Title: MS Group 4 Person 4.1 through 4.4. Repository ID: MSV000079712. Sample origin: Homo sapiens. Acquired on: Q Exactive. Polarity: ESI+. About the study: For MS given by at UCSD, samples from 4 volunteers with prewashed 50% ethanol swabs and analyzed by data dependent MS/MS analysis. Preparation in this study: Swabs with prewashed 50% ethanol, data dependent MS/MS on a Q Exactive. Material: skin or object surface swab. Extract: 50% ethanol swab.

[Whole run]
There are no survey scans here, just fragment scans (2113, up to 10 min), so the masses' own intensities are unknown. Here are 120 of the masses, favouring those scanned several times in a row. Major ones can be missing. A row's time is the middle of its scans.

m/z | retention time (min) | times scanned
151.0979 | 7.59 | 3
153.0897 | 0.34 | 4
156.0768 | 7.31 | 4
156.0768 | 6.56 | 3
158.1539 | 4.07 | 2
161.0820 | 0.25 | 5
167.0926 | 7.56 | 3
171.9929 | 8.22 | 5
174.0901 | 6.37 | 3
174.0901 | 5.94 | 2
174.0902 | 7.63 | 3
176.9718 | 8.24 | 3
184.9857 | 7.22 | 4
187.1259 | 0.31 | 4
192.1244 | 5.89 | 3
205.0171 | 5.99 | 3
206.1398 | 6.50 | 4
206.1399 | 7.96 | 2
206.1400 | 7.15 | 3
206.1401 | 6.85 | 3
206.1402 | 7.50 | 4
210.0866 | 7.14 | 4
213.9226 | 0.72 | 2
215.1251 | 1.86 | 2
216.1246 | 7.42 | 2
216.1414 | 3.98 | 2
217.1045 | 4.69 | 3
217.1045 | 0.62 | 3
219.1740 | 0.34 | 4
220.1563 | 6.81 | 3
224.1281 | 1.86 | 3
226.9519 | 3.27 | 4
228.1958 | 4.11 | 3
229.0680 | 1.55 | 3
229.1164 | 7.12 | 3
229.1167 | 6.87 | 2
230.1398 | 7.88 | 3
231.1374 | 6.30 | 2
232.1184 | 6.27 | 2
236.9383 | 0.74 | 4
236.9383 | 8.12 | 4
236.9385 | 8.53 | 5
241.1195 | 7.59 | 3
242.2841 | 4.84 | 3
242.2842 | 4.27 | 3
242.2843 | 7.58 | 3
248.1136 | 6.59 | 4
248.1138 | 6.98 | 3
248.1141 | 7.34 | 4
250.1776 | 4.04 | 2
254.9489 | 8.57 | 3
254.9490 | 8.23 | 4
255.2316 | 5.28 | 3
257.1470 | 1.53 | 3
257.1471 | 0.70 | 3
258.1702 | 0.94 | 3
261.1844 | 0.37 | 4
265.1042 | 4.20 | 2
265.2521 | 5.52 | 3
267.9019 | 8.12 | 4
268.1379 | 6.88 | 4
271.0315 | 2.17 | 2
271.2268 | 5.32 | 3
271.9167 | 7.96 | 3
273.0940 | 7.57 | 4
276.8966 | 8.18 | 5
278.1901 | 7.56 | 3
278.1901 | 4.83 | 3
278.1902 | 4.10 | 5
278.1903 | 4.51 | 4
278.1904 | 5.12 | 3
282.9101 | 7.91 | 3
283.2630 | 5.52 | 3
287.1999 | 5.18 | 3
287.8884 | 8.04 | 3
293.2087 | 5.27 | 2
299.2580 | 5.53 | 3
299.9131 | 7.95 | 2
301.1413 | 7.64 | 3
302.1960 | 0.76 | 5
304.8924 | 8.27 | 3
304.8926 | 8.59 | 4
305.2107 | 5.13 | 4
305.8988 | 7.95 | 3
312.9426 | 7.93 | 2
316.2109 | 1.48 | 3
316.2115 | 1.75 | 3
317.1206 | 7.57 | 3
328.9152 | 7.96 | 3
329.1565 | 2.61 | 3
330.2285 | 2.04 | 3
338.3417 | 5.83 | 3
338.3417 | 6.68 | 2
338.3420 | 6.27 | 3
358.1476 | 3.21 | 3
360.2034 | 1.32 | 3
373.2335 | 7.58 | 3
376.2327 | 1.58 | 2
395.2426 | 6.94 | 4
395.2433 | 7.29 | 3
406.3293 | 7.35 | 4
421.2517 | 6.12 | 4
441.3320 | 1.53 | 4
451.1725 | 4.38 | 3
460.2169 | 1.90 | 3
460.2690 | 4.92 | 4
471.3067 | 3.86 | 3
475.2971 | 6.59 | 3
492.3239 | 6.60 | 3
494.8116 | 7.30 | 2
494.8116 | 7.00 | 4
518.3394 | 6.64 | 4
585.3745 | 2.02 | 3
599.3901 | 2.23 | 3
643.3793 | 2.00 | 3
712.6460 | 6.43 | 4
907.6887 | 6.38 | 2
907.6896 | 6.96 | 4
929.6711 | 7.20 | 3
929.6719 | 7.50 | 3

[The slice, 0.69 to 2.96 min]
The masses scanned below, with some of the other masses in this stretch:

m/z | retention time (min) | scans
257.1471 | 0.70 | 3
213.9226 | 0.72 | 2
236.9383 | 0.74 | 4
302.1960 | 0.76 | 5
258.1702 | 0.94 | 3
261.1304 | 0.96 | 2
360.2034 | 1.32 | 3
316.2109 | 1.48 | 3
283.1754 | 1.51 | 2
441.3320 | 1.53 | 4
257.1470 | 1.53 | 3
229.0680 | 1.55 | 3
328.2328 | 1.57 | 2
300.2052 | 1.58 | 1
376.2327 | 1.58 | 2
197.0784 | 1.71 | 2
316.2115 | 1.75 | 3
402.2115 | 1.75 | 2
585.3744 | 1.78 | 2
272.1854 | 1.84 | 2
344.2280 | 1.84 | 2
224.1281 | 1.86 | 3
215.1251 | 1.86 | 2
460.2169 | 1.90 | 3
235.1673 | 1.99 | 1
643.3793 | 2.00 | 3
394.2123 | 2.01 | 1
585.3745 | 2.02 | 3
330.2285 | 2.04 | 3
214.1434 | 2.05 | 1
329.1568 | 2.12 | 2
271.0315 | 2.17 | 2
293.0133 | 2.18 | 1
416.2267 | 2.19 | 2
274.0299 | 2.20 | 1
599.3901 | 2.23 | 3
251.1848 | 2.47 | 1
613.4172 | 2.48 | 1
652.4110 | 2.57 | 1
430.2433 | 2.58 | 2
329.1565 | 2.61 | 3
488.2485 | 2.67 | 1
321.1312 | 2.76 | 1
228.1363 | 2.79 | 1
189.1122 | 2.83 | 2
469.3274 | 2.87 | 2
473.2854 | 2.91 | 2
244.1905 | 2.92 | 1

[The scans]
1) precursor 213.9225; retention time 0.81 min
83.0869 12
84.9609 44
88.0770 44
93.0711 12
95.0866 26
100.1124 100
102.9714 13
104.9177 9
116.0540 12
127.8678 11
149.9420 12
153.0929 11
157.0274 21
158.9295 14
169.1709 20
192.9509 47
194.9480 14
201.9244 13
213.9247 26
Reads as inorganic or metal-containing ion. This scan alone may not settle the call. Confidence 0.78.

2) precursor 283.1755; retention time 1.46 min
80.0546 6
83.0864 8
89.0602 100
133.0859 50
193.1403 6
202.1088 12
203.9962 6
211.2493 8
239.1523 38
[M+H]+ of C12H26O7, probably Hexaethylene glycol, OCCOCCOCCOCCOCCOCCO. Confidence 0.87.
Candidates for C12H26O7 [M+H]+, with the chance of each: 0.87 Hexaethylene glycol, OCCOCCOCCOCCOCCOCCO; 0.13 none of these

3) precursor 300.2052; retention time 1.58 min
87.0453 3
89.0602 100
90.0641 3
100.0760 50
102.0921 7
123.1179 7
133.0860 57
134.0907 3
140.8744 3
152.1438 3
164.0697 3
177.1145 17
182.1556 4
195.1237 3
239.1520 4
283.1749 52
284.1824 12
By mass alone: 102.0921 C5H12NO+, 100.0760 C5H10NO+, 89.0602 C4H9O2+.

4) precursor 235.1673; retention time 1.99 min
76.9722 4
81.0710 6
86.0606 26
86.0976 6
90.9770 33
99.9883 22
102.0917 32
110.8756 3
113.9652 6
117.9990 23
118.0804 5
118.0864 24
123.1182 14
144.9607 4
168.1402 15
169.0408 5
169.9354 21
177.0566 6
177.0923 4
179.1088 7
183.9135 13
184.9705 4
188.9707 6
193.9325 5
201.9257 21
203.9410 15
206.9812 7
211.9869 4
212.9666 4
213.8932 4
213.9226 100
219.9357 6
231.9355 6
By mass alone: 118.0864 C5H12NO2+, 102.0917 C5H12NO+, 86.0606 C4H8NO+.

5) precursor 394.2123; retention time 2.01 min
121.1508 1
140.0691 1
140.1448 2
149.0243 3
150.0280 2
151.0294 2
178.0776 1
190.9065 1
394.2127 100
Best ion formula, uncertain: C23H28N3O3+.

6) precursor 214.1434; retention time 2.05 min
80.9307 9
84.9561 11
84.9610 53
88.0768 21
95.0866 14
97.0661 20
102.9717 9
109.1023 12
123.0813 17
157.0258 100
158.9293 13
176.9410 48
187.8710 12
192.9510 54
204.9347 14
Best ion formula, uncertain: C11H20NO3+. Much of the strong signal is not assigned to this ion.

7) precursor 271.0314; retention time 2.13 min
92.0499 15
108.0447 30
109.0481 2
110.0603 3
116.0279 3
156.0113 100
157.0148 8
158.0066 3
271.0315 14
Neutral formula C9H10N4O2S2 ([M+H]+); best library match sulfamethizole, SMILES Cc1nnc(NS(=O)(=O)c2ccc(N)cc2)s1.

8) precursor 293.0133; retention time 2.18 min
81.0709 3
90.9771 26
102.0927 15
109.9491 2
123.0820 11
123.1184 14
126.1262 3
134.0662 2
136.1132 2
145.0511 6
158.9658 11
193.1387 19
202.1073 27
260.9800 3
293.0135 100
Elutes with scan 7, and the two masses fit one molecule, C9H10N4O2S2, as [M+H]+ there and [M+Na]+ here. The ion is then C9H10N4NaO2S2+.

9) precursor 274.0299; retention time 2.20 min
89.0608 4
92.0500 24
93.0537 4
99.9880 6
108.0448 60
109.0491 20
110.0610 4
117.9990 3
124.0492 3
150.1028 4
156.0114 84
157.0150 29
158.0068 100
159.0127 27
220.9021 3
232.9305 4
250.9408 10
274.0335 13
By mass alone: 108.0448 C6H6NO+, 92.0500 C6H6N+.

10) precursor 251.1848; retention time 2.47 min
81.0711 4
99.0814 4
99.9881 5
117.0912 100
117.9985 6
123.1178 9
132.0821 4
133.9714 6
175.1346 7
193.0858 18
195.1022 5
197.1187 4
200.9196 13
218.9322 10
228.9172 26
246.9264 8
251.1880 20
Best ion formula, uncertain: C12H27O5+. Confidence 0.69.
Candidates for C12H26O5 [M+H]+, with the chance of each: 0.18 Tetrapropylene glycol, CC(O)COC(C)COC(C)COC(C)CO; 0.04 CC(O)COC(C)COCC(C)OCC(C)O; 0.03 3-[3-[3-(3-hydroxypropoxy)propoxy]propoxy]propan-1-ol, OCCCOCCCOCCCOCCCO; 0.03 CC(O)COCC(C)OC(C)COCC(C)O; 0.72 none of these

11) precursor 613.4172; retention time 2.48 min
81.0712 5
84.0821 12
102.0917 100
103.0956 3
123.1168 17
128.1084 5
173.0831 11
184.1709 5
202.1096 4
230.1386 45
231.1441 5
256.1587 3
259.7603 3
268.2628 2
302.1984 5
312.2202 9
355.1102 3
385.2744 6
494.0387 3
By mass alone: 173.0831 C9H9N4+, 123.1168 C9H15+, 102.0917 C5H12NO+.

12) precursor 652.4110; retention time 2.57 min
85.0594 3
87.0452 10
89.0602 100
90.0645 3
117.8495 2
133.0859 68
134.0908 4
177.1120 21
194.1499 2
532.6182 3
[M+NH4]+ of C28H58O15, probably HO-PEG14-OH, OCCOCCOCCOCCOCCOCCOCCOCCOCCOCCOCCOCCOCCOCCO. Confidence 0.85.
Candidates for C28H58O15 [M+NH4]+, with the chance of each: 0.85 HO-PEG14-OH, OCCOCCOCCOCCOCCOCCOCCOCCOCCOCCOCCOCCOCCOCCO; 0.15 none of these

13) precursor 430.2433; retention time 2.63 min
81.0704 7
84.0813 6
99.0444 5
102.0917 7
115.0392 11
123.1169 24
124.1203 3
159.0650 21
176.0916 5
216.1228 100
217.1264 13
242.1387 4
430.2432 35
[M+H]+ of C21H35NO8, probably COC(=O)CCC(=O)OCCN1C(C)(C)CC(OC(=O)CCC(=O)OC)CC1(C)C. Confidence 0.78.
Candidates for C21H35NO8 [M+H]+, with the chance of each: 0.78 COC(=O)CCC(=O)OCCN1C(C)(C)CC(OC(=O)CCC(=O)OC)CC1(C)C; 0.22 none of these

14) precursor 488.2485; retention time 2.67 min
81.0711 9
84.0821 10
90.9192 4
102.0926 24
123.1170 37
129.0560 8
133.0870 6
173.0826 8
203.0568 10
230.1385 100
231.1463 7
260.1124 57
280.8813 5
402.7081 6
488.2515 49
By mass alone: 173.0826 C9H9N4+, 123.1170 C9H15+.

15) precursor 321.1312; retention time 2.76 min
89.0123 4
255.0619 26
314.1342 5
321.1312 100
Best ion formula, uncertain: C15H22NaO6+. This ion alone may not settle the call.

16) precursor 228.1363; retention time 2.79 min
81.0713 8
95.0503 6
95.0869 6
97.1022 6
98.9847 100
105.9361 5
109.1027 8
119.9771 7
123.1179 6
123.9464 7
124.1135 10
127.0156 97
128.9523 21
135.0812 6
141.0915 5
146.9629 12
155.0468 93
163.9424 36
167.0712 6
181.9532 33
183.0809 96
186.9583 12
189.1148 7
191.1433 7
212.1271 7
Best ion formula, uncertain: C8H23NO4P+. This spectrum alone may not be enough to confirm it. Confidence 0.81.
Candidates for C8H19O4P [M+NH4]+, with the chance of each: 0.29 butyl diethyl phosphate, CCCCOP(=O)(OCC)OCC; 0.71 none of these

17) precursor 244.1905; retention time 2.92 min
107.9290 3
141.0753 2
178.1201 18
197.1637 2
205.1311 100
Best ion formula, uncertain: C13H26NO3+. Much of the strong signal is not assigned to this ion.

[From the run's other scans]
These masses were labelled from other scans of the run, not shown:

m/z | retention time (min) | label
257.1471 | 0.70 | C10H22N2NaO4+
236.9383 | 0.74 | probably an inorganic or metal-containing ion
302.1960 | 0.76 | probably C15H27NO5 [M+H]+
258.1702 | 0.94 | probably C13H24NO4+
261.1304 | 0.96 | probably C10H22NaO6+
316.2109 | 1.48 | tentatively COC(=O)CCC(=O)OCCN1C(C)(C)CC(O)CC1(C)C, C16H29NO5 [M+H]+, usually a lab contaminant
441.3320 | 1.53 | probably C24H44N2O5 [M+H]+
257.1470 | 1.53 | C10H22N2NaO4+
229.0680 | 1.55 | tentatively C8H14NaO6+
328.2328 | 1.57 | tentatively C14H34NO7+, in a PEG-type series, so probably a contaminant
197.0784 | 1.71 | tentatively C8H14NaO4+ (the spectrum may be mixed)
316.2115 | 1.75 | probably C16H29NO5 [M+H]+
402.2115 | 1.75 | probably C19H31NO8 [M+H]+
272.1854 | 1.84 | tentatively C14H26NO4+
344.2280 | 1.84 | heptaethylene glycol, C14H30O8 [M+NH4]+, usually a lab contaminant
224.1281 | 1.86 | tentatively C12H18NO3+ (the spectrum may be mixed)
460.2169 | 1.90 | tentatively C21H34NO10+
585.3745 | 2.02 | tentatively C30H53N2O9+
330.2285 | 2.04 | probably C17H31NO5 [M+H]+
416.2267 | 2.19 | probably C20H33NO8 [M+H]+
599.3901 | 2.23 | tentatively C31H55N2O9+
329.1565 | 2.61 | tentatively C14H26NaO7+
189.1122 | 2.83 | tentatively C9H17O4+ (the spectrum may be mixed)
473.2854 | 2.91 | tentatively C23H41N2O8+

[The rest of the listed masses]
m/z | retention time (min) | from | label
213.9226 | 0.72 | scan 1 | probably an inorganic or metal-containing ion
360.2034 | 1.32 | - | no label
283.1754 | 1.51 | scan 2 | likely Hexaethylene glycol, C12H26O7 [M+H]+, usually a lab contaminant
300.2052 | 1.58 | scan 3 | no label
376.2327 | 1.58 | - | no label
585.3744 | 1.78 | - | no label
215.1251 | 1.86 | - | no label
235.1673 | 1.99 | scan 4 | no label
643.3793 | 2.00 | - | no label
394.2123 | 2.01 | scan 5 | tentatively C23H28N3O3+
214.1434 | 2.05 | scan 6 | tentatively C11H20NO3+ (the spectrum may be mixed)
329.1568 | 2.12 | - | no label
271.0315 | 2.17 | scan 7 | putatively sulfamethizole, C9H10N4O2S2 [M+H]+, often an added standard
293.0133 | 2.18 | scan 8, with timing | probably [M+Na]+ of the molecule that gives 271.0315 (putatively sulfamethizole), often an added standard
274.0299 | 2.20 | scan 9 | no label
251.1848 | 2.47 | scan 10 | tentatively C12H27O5+
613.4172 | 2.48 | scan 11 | no label
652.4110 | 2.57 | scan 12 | likely HO-PEG14-OH, C28H58O15 [M+NH4]+, usually a lab contaminant
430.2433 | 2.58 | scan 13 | likely COC(=O)CCC(=O)OCCN1C(C)(C)CC(OC(=O)CCC(=O)OC)CC1(C)C, C21H35NO8 [M+H]+, usually a lab contaminant
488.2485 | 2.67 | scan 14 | no label
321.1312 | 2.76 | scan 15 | tentatively C15H22NaO6+
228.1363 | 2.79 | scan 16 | tentatively C8H23NO4P+
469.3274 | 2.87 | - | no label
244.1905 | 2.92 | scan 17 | tentatively C13H26NO3+ (the spectrum may be mixed)

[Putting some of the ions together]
- At 2.17 min, 2 masses probably come from one molecule, putatively sulfamethizole (C9H10N4O2S2), often an added standard: 271.0315 [M+H]+ and 293.0133 [M+Na]+.